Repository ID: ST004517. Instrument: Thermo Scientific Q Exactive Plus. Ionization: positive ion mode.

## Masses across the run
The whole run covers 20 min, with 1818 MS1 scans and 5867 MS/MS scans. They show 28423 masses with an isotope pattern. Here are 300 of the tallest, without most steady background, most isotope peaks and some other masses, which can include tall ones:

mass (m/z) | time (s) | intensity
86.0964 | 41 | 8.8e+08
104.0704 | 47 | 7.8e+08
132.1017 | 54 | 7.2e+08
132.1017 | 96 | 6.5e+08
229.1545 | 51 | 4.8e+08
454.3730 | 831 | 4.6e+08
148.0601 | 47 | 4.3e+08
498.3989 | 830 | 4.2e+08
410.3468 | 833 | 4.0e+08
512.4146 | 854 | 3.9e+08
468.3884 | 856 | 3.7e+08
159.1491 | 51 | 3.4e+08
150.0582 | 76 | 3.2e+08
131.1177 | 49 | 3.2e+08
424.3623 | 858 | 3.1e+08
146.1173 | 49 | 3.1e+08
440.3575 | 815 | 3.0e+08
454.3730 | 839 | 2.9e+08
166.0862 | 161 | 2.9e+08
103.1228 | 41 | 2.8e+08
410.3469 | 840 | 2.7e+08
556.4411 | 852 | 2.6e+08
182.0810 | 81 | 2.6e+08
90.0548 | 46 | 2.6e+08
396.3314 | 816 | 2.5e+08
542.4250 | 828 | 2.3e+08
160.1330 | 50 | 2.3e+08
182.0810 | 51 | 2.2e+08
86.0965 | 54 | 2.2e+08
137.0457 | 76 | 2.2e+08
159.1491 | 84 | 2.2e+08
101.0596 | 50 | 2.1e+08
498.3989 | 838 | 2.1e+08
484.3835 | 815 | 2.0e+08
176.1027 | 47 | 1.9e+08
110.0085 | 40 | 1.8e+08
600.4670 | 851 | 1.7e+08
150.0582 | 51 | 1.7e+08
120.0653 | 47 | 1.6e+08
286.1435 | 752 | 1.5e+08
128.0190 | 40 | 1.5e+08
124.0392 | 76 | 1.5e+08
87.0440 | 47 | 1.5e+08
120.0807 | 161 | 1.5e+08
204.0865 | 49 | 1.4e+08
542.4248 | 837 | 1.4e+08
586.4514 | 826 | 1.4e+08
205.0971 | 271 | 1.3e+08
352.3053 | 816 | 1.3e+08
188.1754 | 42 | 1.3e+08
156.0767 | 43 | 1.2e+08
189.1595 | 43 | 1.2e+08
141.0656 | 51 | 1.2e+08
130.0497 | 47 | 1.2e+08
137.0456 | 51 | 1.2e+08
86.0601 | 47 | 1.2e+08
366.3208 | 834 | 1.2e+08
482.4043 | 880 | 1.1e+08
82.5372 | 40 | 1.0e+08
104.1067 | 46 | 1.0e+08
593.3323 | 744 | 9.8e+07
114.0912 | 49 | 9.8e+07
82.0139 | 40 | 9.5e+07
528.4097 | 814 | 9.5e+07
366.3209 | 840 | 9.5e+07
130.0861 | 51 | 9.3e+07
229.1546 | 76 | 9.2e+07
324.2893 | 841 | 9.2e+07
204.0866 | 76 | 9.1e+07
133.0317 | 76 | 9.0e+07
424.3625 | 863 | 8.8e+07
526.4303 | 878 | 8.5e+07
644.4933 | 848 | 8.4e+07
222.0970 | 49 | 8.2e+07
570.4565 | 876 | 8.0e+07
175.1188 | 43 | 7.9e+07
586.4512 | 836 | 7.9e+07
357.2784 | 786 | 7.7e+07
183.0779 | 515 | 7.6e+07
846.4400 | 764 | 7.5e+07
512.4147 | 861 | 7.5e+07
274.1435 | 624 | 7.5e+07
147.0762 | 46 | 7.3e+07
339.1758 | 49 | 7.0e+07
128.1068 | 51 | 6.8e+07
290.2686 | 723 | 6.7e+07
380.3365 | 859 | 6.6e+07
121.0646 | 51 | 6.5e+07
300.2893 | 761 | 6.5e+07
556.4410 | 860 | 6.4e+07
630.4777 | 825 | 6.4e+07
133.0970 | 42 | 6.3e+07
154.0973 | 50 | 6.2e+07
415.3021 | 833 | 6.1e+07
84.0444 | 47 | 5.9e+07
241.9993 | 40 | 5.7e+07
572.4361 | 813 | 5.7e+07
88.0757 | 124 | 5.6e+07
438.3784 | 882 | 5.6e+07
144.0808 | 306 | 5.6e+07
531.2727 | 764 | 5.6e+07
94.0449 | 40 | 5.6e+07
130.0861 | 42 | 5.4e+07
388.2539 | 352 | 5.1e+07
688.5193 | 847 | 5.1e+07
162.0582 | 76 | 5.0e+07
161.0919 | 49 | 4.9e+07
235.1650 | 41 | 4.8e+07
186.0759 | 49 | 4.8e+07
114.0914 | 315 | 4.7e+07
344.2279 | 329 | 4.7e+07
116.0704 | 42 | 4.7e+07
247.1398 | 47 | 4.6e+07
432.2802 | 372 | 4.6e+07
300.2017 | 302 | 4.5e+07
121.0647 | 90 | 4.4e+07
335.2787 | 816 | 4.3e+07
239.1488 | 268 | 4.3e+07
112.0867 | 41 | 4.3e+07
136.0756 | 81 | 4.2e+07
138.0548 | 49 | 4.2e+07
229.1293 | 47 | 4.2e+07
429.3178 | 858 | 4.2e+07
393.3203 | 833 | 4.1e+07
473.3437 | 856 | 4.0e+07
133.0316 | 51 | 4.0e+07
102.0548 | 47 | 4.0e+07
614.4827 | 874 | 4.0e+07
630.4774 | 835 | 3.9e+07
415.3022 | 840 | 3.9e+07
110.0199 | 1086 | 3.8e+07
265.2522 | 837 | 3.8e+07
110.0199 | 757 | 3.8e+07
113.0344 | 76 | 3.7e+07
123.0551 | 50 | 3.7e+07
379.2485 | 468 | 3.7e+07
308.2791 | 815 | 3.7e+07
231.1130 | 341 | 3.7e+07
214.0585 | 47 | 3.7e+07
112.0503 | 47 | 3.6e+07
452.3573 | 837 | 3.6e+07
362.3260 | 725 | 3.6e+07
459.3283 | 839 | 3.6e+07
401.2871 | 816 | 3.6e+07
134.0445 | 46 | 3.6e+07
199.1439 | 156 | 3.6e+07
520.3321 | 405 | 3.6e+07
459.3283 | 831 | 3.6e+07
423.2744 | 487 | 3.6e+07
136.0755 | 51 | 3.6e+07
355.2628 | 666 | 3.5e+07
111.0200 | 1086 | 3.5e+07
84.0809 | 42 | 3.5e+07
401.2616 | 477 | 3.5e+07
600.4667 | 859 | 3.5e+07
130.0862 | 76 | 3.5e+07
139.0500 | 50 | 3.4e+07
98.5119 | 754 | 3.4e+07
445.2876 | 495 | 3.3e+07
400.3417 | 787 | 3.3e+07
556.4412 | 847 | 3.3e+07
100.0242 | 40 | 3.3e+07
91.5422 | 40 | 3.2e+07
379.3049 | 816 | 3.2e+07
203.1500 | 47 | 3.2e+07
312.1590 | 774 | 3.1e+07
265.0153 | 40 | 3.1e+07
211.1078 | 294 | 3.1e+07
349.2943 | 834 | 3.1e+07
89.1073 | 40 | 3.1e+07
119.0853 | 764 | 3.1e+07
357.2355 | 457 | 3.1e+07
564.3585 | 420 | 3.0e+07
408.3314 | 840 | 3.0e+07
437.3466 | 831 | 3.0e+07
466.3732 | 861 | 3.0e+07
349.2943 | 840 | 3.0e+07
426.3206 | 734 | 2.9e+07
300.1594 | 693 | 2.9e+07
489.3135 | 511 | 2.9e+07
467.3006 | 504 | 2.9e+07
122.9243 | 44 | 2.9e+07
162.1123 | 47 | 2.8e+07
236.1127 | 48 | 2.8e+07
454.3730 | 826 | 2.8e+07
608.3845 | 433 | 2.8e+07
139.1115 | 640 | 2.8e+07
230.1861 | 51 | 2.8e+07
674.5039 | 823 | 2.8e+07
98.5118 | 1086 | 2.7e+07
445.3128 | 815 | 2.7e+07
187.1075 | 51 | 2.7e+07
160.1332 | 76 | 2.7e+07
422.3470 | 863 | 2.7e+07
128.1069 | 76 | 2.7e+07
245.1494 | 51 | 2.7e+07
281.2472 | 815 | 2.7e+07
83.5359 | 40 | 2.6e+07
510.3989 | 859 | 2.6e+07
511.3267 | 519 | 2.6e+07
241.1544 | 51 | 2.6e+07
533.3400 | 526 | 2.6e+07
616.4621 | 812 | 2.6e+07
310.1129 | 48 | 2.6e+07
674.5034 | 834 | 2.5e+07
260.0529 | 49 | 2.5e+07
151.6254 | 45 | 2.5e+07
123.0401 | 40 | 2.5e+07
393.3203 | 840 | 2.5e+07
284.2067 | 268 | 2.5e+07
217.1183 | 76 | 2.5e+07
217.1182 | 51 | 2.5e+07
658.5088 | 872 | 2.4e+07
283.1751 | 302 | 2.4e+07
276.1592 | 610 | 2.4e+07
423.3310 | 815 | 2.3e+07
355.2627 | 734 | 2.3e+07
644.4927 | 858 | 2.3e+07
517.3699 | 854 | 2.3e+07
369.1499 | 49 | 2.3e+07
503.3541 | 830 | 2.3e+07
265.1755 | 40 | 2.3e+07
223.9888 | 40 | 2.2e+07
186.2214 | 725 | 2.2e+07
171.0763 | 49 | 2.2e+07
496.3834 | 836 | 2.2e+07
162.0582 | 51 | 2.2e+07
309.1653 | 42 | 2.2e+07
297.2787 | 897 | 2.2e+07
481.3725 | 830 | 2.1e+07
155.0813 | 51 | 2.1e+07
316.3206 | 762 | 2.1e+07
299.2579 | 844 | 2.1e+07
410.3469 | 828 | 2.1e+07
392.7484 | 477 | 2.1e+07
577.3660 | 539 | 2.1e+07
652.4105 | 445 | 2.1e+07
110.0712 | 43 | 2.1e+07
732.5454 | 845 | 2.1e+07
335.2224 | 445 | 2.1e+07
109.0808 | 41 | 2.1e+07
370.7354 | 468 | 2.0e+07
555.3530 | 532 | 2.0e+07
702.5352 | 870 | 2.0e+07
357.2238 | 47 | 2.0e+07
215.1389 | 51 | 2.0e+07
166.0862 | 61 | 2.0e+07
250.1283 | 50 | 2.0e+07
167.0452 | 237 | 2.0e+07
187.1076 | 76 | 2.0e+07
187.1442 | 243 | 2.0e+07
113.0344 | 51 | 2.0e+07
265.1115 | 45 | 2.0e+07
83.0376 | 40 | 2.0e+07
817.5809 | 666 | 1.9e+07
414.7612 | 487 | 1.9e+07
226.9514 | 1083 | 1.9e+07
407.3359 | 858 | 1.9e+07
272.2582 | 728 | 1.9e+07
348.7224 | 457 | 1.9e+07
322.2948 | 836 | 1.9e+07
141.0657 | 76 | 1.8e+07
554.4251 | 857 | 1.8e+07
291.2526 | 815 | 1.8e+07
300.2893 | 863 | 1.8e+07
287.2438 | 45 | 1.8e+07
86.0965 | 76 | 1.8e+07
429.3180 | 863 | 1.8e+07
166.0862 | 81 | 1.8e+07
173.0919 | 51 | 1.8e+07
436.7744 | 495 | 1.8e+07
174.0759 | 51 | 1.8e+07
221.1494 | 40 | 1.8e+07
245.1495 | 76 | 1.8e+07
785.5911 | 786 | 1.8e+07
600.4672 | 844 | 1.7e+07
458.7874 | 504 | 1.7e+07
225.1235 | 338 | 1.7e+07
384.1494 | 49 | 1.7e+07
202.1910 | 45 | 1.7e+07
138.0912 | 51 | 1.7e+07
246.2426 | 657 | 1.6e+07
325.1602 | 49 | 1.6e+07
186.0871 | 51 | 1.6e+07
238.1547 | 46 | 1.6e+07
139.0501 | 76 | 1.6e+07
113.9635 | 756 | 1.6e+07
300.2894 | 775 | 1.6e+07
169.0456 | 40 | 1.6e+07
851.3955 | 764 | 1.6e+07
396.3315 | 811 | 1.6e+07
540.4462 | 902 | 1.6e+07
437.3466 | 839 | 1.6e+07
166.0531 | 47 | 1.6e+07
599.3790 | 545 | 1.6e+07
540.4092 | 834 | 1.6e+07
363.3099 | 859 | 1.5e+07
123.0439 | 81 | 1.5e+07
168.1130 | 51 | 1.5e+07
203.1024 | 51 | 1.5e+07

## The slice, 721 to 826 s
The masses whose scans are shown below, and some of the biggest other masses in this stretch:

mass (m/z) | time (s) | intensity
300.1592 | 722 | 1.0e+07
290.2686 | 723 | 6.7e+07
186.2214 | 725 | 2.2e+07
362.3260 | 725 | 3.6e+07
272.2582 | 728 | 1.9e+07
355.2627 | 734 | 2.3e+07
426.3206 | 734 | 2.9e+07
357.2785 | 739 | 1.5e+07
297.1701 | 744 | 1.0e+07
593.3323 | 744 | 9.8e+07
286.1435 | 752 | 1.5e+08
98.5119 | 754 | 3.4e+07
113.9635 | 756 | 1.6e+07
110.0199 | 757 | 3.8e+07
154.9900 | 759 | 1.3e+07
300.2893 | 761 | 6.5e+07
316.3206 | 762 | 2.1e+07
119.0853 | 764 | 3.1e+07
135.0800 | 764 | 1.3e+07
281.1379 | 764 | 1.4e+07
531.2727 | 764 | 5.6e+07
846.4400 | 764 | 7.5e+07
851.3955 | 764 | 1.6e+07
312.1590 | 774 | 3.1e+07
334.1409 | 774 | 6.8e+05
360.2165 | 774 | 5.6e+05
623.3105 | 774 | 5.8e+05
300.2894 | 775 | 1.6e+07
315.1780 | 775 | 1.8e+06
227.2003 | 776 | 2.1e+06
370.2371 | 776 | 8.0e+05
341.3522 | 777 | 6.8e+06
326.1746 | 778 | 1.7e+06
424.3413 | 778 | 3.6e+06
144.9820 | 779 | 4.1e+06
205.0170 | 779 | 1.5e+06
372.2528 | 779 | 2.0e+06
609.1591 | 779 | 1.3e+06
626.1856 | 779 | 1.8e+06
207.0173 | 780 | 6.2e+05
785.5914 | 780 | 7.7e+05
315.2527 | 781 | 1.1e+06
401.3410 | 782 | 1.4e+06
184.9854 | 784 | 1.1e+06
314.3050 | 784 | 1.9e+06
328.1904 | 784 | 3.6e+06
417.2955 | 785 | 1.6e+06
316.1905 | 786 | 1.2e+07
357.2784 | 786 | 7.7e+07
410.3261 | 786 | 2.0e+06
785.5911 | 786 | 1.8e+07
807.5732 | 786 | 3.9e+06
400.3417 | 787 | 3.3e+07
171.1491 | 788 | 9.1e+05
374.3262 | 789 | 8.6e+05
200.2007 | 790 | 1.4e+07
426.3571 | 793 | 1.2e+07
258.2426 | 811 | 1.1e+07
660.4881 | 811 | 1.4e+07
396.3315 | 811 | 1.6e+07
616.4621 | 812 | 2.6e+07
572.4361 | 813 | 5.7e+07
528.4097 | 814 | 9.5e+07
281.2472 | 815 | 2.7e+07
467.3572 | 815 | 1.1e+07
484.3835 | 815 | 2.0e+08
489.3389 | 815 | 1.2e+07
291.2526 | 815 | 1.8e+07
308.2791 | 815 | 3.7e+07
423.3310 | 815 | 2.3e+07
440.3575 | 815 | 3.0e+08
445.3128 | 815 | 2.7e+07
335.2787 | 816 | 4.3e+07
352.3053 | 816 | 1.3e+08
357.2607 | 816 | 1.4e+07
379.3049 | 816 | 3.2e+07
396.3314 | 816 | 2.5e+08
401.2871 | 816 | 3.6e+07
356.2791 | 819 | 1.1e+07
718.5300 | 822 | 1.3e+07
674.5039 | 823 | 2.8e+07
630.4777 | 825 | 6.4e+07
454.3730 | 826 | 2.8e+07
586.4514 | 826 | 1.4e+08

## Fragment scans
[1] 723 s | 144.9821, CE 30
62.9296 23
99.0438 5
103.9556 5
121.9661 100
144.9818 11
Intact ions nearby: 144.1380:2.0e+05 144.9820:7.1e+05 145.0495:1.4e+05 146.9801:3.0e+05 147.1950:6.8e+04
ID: Reads as inorganic or metal-containing ion.

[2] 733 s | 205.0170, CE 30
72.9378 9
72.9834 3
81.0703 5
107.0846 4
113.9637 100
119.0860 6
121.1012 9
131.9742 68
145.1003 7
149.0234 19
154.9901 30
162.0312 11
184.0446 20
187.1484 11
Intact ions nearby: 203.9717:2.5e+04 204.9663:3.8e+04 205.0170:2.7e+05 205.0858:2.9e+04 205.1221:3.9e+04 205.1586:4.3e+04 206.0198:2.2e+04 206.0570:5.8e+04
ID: Reads as inorganic or metal-containing ion.

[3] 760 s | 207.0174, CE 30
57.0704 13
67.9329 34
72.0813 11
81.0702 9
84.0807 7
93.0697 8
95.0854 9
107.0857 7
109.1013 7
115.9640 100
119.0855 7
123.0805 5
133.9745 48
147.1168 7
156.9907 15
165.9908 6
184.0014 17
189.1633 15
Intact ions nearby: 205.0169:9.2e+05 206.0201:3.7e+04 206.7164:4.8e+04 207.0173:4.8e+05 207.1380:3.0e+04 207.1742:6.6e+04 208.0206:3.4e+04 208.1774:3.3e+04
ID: No confident formula. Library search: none.

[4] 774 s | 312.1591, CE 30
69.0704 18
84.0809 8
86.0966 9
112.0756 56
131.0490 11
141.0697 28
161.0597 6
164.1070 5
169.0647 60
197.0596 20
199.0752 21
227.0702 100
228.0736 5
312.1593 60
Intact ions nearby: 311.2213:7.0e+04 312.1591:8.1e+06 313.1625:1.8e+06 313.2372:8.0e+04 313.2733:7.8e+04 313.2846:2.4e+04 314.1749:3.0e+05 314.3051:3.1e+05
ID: Ion formula C19H22NO3+; adduct and structure open. Likely class: Benzodioxoles.
Peaks:
  312.1593 = precursor
  227.0702 = C14H11O3+
  199.0752 = C13H11O2+
  197.0596 = C13H9O2+
  169.0647 = C12H9O+
  164.1070 = C10H14NO+
  161.0597 = C10H9O2+
  141.0697 = C11H9+
  131.0490 = C9H7O+
  112.0756 = C6H10NO+
  86.0966 = C5H12N+
  84.0809 = C5H10N+
  69.0704 = C5H9+

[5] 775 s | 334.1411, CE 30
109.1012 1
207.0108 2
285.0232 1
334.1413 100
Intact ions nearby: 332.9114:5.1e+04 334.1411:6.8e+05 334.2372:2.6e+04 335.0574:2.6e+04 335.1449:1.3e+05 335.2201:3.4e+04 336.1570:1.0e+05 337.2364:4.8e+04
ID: Comes out with scan 4, and the two masses fit one molecule, C19H21NO3, as [M+H]+ there and [M+Na]+ here. That would make the ion C19H21NNaO3+.

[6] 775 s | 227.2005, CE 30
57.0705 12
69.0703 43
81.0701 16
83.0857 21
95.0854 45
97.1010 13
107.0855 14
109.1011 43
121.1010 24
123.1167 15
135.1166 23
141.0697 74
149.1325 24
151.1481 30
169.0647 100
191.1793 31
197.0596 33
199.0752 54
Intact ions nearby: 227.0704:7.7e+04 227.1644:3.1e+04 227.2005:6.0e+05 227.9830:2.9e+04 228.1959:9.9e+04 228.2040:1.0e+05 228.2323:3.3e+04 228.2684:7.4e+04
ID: Ion formula C14H27O2+; adduct and structure open.
Peaks:
  191.1793 = C14H23+
  151.1481 = C11H19+
  149.1325 = C11H17+
  123.1167 = C9H15+
  121.1010 = C9H13+
  109.1011 = C8H13+
  107.0855 = C8H11+
  97.1010 = C7H13+
  95.0854 = C7H11+
  83.0857 = C6H11+
  81.0701 = C6H9+
  69.0703 = C5H9+
  57.0705 = C4H9+

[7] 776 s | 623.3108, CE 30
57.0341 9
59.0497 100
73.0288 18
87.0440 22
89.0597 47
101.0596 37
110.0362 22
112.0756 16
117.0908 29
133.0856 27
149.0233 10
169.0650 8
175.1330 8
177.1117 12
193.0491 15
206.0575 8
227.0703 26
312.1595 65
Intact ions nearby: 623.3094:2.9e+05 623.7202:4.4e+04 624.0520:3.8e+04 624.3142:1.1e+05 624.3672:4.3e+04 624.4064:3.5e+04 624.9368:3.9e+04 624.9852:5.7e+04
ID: Elutes with scan 4, and together they fit one molecule, C19H21NO3, as [M+H]+ there and [2M+H]+ here. Tentatively Piperettine, O=C(C=CC=CC=Cc1ccc2c(c1)OCO2)N1CCCCC1 (C19H21NO3, [2M+H]+). Likely class: Benzodioxoles. Another ion of the same compound would help confirm this.
Peaks:
  312.1595 = C19H22NO3+
  227.0703 = C14H11O3+
  193.0491 = C10H9O4+
  175.1330 = C9H19O3+
  169.0650 = C12H9O+
  149.0233 = C8H5O3+
  117.0908 = C6H13O2+
  112.0756 = C6H10NO+
  110.0362 = C6H6O2+•
  101.0596 = C5H9O2+
  87.0440 = C4H7O2+
  73.0288 = C3H5O2+
  59.0497 = C3H7O+
  57.0341 = C3H5O+

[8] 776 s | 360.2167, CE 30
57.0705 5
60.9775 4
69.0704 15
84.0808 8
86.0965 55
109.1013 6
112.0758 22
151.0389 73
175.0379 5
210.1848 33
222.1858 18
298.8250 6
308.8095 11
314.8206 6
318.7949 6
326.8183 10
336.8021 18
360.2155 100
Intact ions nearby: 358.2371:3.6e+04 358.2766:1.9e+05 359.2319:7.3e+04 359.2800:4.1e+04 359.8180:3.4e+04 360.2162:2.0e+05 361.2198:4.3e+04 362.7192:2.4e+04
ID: Ion formula C21H30NO4+; adduct and structure open.
Peaks:
  360.2155 = precursor
  222.1858 = C14H24NO+
  210.1848 = C13H24NO+
  175.0379 = C10H7O3+
  151.0389 = C8H7O3+
  112.0758 = C6H10NO+
  109.1013 = C8H13+
  86.0965 = C5H12N+
  84.0808 = C5H10N+
  69.0704 = C5H9+
  57.0705 = C4H9+

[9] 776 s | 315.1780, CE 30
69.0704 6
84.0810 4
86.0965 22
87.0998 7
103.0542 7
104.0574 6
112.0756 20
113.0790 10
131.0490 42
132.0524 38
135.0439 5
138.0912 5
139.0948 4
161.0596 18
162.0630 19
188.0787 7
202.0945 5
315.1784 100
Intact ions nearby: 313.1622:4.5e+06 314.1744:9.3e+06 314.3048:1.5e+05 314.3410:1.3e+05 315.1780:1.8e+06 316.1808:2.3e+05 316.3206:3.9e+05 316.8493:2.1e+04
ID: Tentative composition C19H24NO3+. What was isolated is the M+1 isotope of that ion.

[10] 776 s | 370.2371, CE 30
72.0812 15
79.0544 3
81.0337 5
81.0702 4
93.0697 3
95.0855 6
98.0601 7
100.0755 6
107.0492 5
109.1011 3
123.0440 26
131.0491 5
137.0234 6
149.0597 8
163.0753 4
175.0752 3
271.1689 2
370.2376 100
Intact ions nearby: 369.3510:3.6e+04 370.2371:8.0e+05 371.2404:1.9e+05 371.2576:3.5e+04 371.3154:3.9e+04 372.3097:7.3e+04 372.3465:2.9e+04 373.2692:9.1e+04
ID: C23H32NO3+; most likely C23H31NO3 as [M+H]+. No structure assigned.
Peaks:
  370.2376 = precursor
  271.1689 = C18H23O2+
  175.0752 = C11H11O2+
  163.0753 = C10H11O2+
  149.0597 = C9H9O2+
  137.0234 = C7H5O3+
  131.0491 = C9H7O+
  123.0440 = C7H7O2+
  109.1011 = C8H13+
  107.0492 = C7H7O+
  100.0755 = C5H10NO+
  98.0601 = C5H8NO+
  95.0855 = C7H11+
  93.0697 = C7H9+
  81.0702 = C6H9+
  81.0337 = C5H5O+
  79.0544 = C6H7+
  72.0812 = C4H10N+
Ranked candidates for C23H31NO3 [M+H]+:
  O=C(C=CC=CCCCCCCC=Cc1ccc(O)c(O)c1)N1CCCC1 (in silico) (13%)
  none of these (87%)

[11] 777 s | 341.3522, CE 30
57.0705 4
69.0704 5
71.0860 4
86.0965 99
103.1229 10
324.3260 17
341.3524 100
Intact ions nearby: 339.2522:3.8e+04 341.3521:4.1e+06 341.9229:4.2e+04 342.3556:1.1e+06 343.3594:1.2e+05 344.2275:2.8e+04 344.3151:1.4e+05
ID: C21H45N2O+; most likely C21H44N2O as [M+H]+. No structure assigned. Likely class: Fatty Acyls.
Peaks:
  341.3524 = precursor
  324.3260 = C21H42NO+
  103.1229 = C5H15N2+
  86.0965 = C5H12N+
  69.0704 = C5H9+
Ranked candidates for C21H44N2O [M+H]+:
  N-(5-aminopentyl)hexadecanamide, CCCCCCCCCCCCCCCC(=O)NCCCCCN (in silico) (11%)
  none of these (89%)

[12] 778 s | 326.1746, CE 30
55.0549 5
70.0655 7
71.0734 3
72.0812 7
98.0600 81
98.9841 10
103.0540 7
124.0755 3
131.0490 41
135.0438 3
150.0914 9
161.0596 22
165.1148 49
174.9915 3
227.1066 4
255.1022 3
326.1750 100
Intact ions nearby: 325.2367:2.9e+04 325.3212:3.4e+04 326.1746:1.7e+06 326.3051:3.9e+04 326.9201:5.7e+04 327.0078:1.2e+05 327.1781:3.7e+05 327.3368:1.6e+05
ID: Ion formula C20H24NO3+; adduct and structure open. Likely class: Benzodioxoles.
Peaks:
  326.1750 = precursor
  227.1066 = C15H15O2+
  165.1148 = C10H15NO+•
  161.0596 = C10H9O2+
  150.0914 = C9H12NO+
  131.0490 = C9H7O+
  124.0755 = C7H10NO+
  103.0540 = C8H7+
  98.0600 = C5H8NO+
  72.0812 = C4H10N+
  70.0655 = C4H8N+
  55.0549 = C4H7+

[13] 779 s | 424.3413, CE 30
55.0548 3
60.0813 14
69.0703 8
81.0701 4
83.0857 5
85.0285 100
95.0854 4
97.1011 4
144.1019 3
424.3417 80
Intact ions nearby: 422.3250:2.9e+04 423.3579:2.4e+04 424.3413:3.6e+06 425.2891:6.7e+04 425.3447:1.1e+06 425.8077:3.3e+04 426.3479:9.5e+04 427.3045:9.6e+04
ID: Ion formula C25H46NO4+; adduct and structure open. Likely class: Fatty Acyls.
Peaks:
  424.3417 = precursor
  95.0854 = C7H11+
  85.0285 = C4H5O2+
  83.0857 = C6H11+
  69.0703 = C5H9+
  60.0813 = C3H10N+

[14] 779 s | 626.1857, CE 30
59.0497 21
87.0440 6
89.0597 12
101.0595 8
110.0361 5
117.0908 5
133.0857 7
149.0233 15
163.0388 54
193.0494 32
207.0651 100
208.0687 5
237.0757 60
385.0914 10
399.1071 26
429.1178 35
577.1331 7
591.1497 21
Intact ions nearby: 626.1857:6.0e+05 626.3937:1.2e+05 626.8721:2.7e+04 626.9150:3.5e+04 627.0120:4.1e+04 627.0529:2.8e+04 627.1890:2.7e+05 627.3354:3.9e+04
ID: C31H32NO13+; most likely C31H28O13 as [M+NH4]+. No structure assigned.
Peaks:
  591.1497 = C31H27O12+
  577.1331 = C30H25O12+
  429.1178 = C22H21O9+
  399.1071 = C21H19O8+
  385.0914 = C20H17O8+
  237.0757 = C12H13O5+
  207.0651 = C11H11O4+
  193.0494 = C10H9O4+
  163.0388 = C9H7O3+
  149.0233 = C8H5O3+
  133.0857 = C6H13O3+
  117.0908 = C6H13O2+
  101.0595 = C5H9O2+
  89.0597 = C4H9O2+
  87.0440 = C4H7O2+
  59.0497 = C3H7O+
Ranked candidates for C31H28O13 [M+NH4]+:
  COC(=O)c1ccc(C(=O)OCCOC(=O)c2ccc(C(=O)OCCOC(=O)c3ccc(C(=O)OCCO)cc3)cc2)cc1 (in silico) (15%)
  none of these (85%)

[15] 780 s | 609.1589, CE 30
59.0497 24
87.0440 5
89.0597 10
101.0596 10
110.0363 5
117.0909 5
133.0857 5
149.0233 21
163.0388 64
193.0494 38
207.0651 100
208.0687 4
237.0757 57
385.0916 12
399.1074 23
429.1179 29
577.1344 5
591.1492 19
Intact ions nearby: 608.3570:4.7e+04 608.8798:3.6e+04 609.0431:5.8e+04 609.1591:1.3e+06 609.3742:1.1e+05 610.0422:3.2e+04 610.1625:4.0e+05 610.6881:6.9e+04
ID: Comes out with scan 14, and together they fit one molecule, C31H28O13, as [M+NH4]+ there and [M+H]+ here. The ion is then C31H29O13+.
Peaks:
  591.1492 = C31H27O12+
  577.1344 = C30H25O12+
  429.1179 = C22H21O9+
  399.1074 = C21H19O8+
  385.0916 = C20H17O8+
  237.0757 = C12H13O5+
  207.0651 = C11H11O4+
  193.0494 = C10H9O4+
  163.0388 = C9H7O3+
  149.0233 = C8H5O3+
  133.0857 = C6H13O3+
  117.0909 = C6H13O2+
  101.0596 = C5H9O2+
  89.0597 = C4H9O2+
  87.0440 = C4H7O2+
  59.0497 = C3H7O+

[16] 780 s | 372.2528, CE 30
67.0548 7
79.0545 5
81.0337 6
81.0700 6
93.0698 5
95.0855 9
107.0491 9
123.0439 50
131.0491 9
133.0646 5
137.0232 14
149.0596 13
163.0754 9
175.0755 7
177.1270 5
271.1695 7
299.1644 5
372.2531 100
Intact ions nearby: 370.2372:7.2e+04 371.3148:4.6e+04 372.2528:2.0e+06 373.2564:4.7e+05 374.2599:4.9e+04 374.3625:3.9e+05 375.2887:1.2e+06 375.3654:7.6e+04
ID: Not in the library, but it fragments like guineensine (CC(C)CNC(=O)C=CC=CCCCCCCC=Cc1ccc2c(c1)OCO2) offset by -12.0000 = -C. Formula C23H33NO3, [M+H]+. The formula is firmer than the structure.
Peaks:
  372.2531 = precursor
  299.1644 = C19H23O3+
  271.1695 = C18H23O2+
  175.0755 = C11H11O2+
  163.0754 = C10H11O2+
  149.0596 = C9H9O2+
  133.0646 = C9H9O+
  131.0491 = C9H7O+
  123.0439 = C7H7O2+
  107.0491 = C7H7O+
  95.0855 = C7H11+
  93.0698 = C7H9+
  81.0700 = C6H9+
  81.0337 = C5H5O+
  79.0545 = C6H7+
  67.0548 = C5H7+

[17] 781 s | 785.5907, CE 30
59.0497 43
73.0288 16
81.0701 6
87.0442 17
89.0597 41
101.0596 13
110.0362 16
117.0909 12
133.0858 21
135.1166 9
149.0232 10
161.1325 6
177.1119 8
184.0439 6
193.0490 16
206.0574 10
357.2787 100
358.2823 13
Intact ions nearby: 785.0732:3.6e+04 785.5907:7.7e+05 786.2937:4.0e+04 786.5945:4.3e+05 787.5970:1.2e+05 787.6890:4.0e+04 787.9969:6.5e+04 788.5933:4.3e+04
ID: Ion formula C48H81O8+; adduct and structure open.
Peaks:
  357.2787 = C24H37O2+
  193.0490 = C10H9O4+
  161.1325 = C12H17+
  149.0232 = C8H5O3+
  135.1166 = C10H15+
  117.0909 = C6H13O2+
  110.0362 = C6H6O2+•
  101.0596 = C5H9O2+
  87.0442 = C4H7O2+
  81.0701 = C6H9+
  73.0288 = C3H5O2+
  59.0497 = C3H7O+
Ranked candidates for C24H40O4 [2M+H]+:
  ChenoDeoxyCholic acid, CC(CCC(=O)O)C1CCC2C3C(O)CC4CC(O)CCC4(C)C3CCC12C (8%)
  Hyodeoxycholic acid, CC(CCC(=O)O)C1CCC2C3CC(O)C4CC(O)CCC4(C)C3CCC12C (5%)
  none of these (87%)

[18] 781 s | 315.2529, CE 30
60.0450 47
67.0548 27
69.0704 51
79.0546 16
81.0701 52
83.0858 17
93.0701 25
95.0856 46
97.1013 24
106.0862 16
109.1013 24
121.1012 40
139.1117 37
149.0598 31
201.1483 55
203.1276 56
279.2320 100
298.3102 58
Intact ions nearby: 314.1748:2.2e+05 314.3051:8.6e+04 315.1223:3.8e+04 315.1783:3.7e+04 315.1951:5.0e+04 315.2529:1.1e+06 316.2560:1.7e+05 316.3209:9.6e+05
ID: C18H35O4+; most likely C18H34O4 as [M+H]+. No structure assigned.
Peaks:
  279.2320 = C18H31O2+
  203.1276 = C10H19O4+
  201.1483 = C11H21O3+
  139.1117 = C9H15O+
  121.1012 = C9H13+
  109.1013 = C8H13+
  97.1013 = C7H13+
  95.0856 = C7H11+
  93.0701 = C7H9+
  83.0858 = C6H11+
  81.0701 = C6H9+
  79.0546 = C6H7+
  69.0704 = C5H9+
  67.0548 = C5H7+
Ranked candidates for C18H34O4 [M+H]+:
  Dibutyl sebacate, CCCCOC(=O)CCCCCCCCC(=O)OCCCC (20%)
  10-octoxy-10-oxodecanoic acid, CCCCCCCCOC(=O)CCCCCCCCC(=O)O (6%)
  none of these (74%)

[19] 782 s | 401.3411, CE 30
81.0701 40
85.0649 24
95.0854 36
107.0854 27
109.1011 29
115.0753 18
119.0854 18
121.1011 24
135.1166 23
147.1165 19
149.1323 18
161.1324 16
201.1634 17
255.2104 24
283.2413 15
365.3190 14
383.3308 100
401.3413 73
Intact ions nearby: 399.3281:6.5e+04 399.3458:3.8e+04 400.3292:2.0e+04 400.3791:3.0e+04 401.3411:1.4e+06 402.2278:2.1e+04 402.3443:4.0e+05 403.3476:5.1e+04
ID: Ion formula C27H45O2+; adduct and structure open.
Peaks:
  401.3413 = precursor
  383.3308 = C27H43O+
  365.3190 = C27H41+
  283.2413 = C21H31+
  255.2104 = C19H27+
  201.1634 = C15H21+
  161.1324 = C12H17+
  149.1323 = C11H17+
  147.1165 = C11H15+
  135.1166 = C10H15+
  121.1011 = C9H13+
  119.0854 = C9H11+
  115.0753 = C6H11O2+
  109.1011 = C8H13+
  107.0854 = C8H11+
  95.0854 = C7H11+
  85.0649 = C5H9O+
  81.0701 = C6H9+

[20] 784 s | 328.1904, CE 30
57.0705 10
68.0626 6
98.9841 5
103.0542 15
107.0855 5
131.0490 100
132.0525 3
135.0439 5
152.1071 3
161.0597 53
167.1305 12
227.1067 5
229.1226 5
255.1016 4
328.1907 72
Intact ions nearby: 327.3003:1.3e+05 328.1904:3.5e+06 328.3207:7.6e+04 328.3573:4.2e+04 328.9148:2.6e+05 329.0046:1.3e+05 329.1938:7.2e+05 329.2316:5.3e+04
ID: Ion formula C20H26NO3+; adduct and structure open. Likely class: Benzodioxoles.
Peaks:
  328.1907 = precursor
  229.1226 = C15H17O2+
  227.1067 = C15H15O2+
  161.0597 = C10H9O2+
  135.0439 = C8H7O2+
  131.0490 = C9H7O+
  107.0855 = C8H11+
  103.0542 = C8H7+
  57.0705 = C4H9+

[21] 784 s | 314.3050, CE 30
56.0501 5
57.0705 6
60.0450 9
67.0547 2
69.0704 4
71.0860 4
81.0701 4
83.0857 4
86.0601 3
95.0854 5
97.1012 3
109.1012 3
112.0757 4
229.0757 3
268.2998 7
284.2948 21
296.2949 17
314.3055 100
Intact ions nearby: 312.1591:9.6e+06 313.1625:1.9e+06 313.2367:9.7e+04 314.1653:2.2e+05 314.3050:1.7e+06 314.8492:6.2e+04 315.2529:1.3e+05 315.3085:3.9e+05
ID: Ion formula C19H40NO2+; adduct and structure open.
Peaks:
  314.3055 = precursor
  296.2949 = C19H38NO+
  284.2948 = C18H38NO+
  268.2998 = C18H38N+
  112.0757 = C6H10NO+
  109.1012 = C8H13+
  97.1012 = C7H13+
  95.0854 = C7H11+
  86.0601 = C4H8NO+
  83.0857 = C6H11+
  81.0701 = C6H9+
  71.0860 = C5H11+
  69.0704 = C5H9+
  67.0547 = C5H7+
  60.0450 = C2H6NO+
  57.0705 = C4H9+
  56.0501 = C3H6N+
Ranked candidates for C19H39NO2 [M+H]+:
  2-amino-1-hydroxynonadecan-3-one, CCCCCCCCCCCCCCCCC(=O)C(N)CO (10%)
  none of these (90%)

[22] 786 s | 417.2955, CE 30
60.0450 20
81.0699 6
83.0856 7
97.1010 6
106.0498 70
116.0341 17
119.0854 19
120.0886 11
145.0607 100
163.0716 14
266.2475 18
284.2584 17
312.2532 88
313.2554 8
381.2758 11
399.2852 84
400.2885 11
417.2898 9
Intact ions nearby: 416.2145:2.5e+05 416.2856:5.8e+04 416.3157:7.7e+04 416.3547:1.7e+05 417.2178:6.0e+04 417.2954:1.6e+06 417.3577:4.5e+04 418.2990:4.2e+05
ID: C21H41N2O6+; most likely C21H40N2O6 as [M+H]+. No structure assigned. Likely class: Carboxylic acids and derivatives.
Peaks:
  399.2852 = C21H39N2O5+
  381.2758 = C21H37N2O4+
  312.2532 = C18H34NO3+
  284.2584 = C17H34NO2+
  266.2475 = C17H32NO+
  163.0716 = C5H11N2O4+
  145.0607 = C5H9N2O3+
  119.0854 = C9H11+
  116.0341 = C4H6NO3+
  106.0498 = C3H8NO3+
  97.1010 = C7H13+
  83.0856 = C6H11+
  81.0699 = C6H9+
  60.0450 = C2H6NO+
Ranked candidates for C21H40N2O6 [M+H]+:
  CCCCCCCCCCCCCC(O)CC(=O)NCC(=O)NC(CO)C(=O)O (in silico) (15%)
  CC(C)CCCCCCCCCCC(O)CC(=O)NCC(=O)NC(CO)C(=O)O (in silico) (6%)
  none of these (79%)

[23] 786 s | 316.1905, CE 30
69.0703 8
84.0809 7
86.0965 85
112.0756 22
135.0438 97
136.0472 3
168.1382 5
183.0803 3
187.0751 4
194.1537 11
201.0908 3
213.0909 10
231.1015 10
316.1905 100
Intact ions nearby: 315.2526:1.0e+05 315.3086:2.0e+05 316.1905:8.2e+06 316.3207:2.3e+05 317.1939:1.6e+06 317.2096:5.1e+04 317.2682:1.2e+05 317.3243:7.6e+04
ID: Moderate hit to piperettine, O=C(CCCCC=Cc1ccc2c(c1)OCO2)N1CCCCC1; C19H25NO3 as [M+H]+. The formula is firmer than the structure. Compound class: Organoheterocyclic compounds / Benzodioxoles.
Peaks:
  316.1905 = precursor
  231.1015 = C14H15O3+
  213.0909 = C14H13O2+
  194.1537 = C12H20NO+
  187.0751 = C12H11O2+
  135.0438 = C8H7O2+
  112.0756 = C6H10NO+
  86.0965 = C5H12N+
  84.0809 = C5H10N+

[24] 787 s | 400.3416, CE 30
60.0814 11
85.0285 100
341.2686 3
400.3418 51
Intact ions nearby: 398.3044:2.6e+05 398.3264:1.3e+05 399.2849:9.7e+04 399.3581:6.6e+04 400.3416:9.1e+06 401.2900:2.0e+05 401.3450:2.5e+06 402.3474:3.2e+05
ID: Ion formula C23H46NO4+; adduct and structure open. Likely class: Fatty Acyls.
Peaks:
  400.3418 = precursor
  85.0285 = C4H5O2+
  60.0814 = C3H10N+

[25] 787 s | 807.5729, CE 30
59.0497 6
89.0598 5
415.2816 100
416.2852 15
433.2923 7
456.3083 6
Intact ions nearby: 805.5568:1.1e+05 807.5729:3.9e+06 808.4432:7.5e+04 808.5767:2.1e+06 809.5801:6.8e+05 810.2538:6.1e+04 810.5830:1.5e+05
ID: Ion formula C48H80NaO8+; adduct and structure open.
Peaks:
  433.2923 = C24H42NaO5+
  415.2816 = C24H40NaO4+
  59.0497 = C3H7O+

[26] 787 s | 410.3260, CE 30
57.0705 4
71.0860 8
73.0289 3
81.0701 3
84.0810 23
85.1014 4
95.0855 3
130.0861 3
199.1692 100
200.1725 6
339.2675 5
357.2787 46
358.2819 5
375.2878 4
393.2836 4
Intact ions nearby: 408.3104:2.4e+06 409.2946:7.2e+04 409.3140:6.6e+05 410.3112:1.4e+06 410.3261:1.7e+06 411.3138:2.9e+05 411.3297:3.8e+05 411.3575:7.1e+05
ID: Ion formula C24H44NO4+; adduct and structure open. Likely class: Steroids and steroid derivatives.
Peaks:
  357.2787 = C24H37O2+
  339.2675 = C24H35O+
  199.1692 = C12H23O2+
  85.1014 = C6H13+
  71.0860 = C5H11+

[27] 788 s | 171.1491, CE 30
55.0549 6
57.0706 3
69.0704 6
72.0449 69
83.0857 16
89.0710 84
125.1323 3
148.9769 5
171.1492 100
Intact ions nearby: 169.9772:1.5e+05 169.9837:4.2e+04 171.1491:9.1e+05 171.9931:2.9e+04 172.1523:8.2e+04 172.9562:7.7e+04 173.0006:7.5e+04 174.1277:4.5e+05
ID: C9H19N2O+; most likely C9H18N2O as [M+H]+. No structure assigned.
Peaks:
  171.1492 = precursor
  89.0710 = C3H9N2O+
  83.0857 = C6H11+
  72.0449 = C3H6NO+
  69.0704 = C5H9+
  55.0549 = C4H7+
Ranked candidates for C9H18N2O [M+H]+:
  3-Cyclohexyl-1,1-dimethylurea, CN(C)C(=O)NC1CCCCC1 (28%)
  none of these (72%)

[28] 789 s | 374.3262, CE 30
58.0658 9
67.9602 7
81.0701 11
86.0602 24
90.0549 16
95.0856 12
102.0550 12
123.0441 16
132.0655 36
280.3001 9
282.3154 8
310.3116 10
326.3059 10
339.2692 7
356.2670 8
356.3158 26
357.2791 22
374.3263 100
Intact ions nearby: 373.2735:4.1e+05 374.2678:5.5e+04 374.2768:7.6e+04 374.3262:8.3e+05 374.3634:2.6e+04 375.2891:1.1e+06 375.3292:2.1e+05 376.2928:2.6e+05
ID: C21H44NO4+; most likely C21H43NO4 as [M+H]+. No structure assigned. Likely class: Carboxylic acids and derivatives.
Peaks:
  374.3263 = precursor
  356.3158 = C21H42NO3+
  326.3059 = C20H40NO2+
  310.3116 = C20H40NO+
  282.3154 = C19H40N+
  280.3001 = C19H38N+
  132.0655 = C5H10NO3+
  123.0441 = C7H7O2+
  102.0550 = C4H8NO2+
  95.0856 = C7H11+
  90.0549 = C3H8NO2+
  86.0602 = C4H8NO+
  81.0701 = C6H9+
  58.0658 = C3H8N+
Ranked candidates for C21H43NO4 [M+H]+:
  CCCCCCCCCCCCCCCC(O)C(CO)NC(C)C(=O)O (in silico) (20%)
  none of these (80%)

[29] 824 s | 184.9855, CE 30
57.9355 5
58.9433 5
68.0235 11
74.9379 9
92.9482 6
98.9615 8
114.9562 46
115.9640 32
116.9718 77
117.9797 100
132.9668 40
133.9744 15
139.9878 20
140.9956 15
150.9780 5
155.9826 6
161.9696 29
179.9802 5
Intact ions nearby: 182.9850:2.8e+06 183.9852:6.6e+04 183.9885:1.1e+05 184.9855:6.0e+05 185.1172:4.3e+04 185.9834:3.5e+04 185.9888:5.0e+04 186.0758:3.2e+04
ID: Reads as inorganic or metal-containing ion.

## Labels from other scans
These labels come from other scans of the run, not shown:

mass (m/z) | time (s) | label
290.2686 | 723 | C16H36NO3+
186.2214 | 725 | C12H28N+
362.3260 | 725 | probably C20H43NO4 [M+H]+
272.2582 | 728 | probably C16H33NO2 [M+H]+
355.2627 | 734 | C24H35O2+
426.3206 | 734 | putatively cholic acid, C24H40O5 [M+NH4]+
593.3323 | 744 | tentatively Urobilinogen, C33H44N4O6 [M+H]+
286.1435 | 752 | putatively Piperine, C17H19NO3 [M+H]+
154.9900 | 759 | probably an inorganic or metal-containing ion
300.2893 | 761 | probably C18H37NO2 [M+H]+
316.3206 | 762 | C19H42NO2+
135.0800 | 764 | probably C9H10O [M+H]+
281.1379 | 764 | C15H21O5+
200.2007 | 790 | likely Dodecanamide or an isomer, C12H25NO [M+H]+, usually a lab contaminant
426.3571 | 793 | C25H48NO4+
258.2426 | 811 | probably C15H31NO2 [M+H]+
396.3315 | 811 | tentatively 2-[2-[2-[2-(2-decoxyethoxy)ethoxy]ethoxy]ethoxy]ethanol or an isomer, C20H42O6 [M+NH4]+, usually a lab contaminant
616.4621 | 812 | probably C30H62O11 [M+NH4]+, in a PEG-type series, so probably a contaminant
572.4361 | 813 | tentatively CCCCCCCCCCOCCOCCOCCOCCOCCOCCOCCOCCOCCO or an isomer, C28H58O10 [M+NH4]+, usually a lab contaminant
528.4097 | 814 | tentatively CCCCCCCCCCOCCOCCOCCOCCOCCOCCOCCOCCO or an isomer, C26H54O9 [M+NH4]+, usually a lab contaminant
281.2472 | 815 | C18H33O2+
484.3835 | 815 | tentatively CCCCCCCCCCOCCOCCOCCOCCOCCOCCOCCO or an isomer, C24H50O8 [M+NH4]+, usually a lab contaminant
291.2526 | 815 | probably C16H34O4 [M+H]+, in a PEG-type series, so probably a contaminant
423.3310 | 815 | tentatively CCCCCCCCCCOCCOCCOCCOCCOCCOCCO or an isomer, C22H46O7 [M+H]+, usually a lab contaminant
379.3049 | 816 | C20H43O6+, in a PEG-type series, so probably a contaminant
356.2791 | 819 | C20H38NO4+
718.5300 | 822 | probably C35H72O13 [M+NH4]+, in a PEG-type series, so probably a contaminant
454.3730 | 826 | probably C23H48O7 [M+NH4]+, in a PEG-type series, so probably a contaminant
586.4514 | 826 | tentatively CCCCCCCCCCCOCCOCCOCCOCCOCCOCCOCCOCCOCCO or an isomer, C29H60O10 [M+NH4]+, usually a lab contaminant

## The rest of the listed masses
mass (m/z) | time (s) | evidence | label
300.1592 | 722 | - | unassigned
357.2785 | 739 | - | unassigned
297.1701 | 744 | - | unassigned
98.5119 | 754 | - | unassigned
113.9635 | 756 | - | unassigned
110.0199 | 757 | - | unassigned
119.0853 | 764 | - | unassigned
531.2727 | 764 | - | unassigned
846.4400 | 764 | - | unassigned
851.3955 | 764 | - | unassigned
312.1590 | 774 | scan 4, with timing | probably [M+H]+ of the molecule that gives 623.3105 (tentatively Piperettine)
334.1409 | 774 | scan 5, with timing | probably [M+Na]+ of the molecule that gives 623.3105 (tentatively Piperettine)
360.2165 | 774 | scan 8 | C21H30NO4+
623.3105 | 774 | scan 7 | tentatively Piperettine, C19H21NO3 [2M+H]+
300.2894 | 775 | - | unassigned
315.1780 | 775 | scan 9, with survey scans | probably an isotope peak of 314.1745
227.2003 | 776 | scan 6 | C14H27O2+
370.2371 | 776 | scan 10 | probably C23H31NO3 [M+H]+
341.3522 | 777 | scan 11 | probably C21H44N2O [M+H]+
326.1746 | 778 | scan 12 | C20H24NO3+
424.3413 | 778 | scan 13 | C25H46NO4+
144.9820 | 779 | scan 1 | probably an inorganic or metal-containing ion
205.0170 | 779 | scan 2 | probably an inorganic or metal-containing ion
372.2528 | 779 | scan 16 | probably C23H33NO3 [M+H]+
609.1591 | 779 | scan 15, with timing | probably [M+H]+ of the molecule that gives 626.1856 (C31H28O13)
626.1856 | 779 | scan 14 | probably C31H28O13 [M+NH4]+
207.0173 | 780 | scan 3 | unassigned
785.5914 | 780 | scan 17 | C48H81O8+
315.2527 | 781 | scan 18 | probably C18H34O4 [M+H]+
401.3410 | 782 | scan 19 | C27H45O2+
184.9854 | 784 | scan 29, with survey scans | probably an isotope peak of 182.9850
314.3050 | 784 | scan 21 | C19H40NO2+
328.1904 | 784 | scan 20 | C20H26NO3+
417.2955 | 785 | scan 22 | probably C21H40N2O6 [M+H]+
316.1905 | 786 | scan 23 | tentatively piperettine or an isomer, C19H25NO3 [M+H]+
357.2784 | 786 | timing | probably [M+H-2H2O]+ of the molecule that gives 410.3261 (C24H40O4)
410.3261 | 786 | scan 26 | C24H44NO4+, which with 357.2784 and 807.5732 fits [M+NH4]+ of C24H40O4
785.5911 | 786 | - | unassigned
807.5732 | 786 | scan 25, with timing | probably [2M+Na]+ of the molecule that gives 410.3261 (C24H40O4)
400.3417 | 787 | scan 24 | C23H46NO4+
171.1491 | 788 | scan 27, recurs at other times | probably C9H18N2O [M+H]+ (perhaps background, or a peak's tail)
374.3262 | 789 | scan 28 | probably C21H43NO4 [M+H]+
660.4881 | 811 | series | likely a PEG-type polymer or detergent, in a series with steps of C2H4O
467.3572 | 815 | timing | probably [M+H]+ of the molecule that gives 484.3835 (tentatively CCCCCCCCCCOCCOCCOCCOCCOCCOCCOCCO or an isomer), usually a lab contaminant
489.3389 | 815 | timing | probably [M+Na]+ of the molecule that gives 484.3835 (tentatively CCCCCCCCCCOCCOCCOCCOCCOCCOCCOCCO or an isomer), usually a lab contaminant
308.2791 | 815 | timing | probably [M+NH4]+ of the molecule that gives 291.2526 (C16H34O4), in a PEG-type series, so probably a contaminant
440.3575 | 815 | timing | probably [M+NH4]+ of the molecule that gives 423.3310 (tentatively CCCCCCCCCCOCCOCCOCCOCCOCCOCCO or an isomer), usually a lab contaminant
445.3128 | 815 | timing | probably [M+Na]+ of the molecule that gives 423.3310 (tentatively CCCCCCCCCCOCCOCCOCCOCCOCCOCCO or an isomer), usually a lab contaminant
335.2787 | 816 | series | likely a PEG-type polymer or detergent, in a series with steps of C2H4O
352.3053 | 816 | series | likely a PEG-type polymer or detergent, in a series with steps of C2H4O
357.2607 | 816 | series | likely a PEG-type polymer or detergent, in a series with steps of C2H4O
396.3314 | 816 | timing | probably [M+NH4]+ of the molecule that gives 379.3049 (C20H42O6), in a PEG-type series, so probably a contaminant
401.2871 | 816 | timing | probably [M+Na]+ of the molecule that gives 379.3049 (C20H42O6), in a PEG-type series, so probably a contaminant
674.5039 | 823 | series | likely a PEG-type polymer or detergent, in a series with steps of C2H4O
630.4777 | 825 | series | likely a PEG-type polymer or detergent, in a series with steps of C2H4O

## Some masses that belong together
- At 774 s, 3 masses probably come from one molecule, tentatively Piperettine (C19H21NO3): 623.3105 [2M+H]+, 312.1590 [M+H]+ and 334.1409 [M+Na]+.
- At 779 s, 2 masses probably come from one molecule, C31H28O13: 626.1856 [M+NH4]+ and 609.1591 [M+H]+.
- At 786 s, 3 masses probably come from one molecule, C24H40O4: 410.3261 [M+NH4]+, 357.2784 [M+H-2H2O]+ and 807.5732 [2M+Na]+.
- At 815 s, 3 masses probably come from one molecule, tentatively CCCCCCCCCCOCCOCCOCCOCCOCCOCCOCCO or an isomer (C24H50O8), usually a lab contaminant: 484.3835 [M+NH4]+, 467.3572 [M+H]+ and 489.3389 [M+Na]+.
- At 815 s, 3 masses probably come from one molecule, tentatively CCCCCCCCCCOCCOCCOCCOCCOCCOCCO or an isomer (C22H46O7), usually a lab contaminant: 423.3310 [M+H]+, 445.3128 [M+Na]+ and 440.3575 [M+NH4]+.
- At 815 s, 2 masses probably come from one molecule, C16H34O4, in a PEG-type series, so probably a contaminant: 291.2526 [M+H]+ and 308.2791 [M+NH4]+.
- At 816 s, 3 masses probably come from one molecule, C20H42O6, in a PEG-type series, so probably a contaminant: 379.3049 [M+H]+, 401.2871 [M+Na]+ and 396.3314 [M+NH4]+.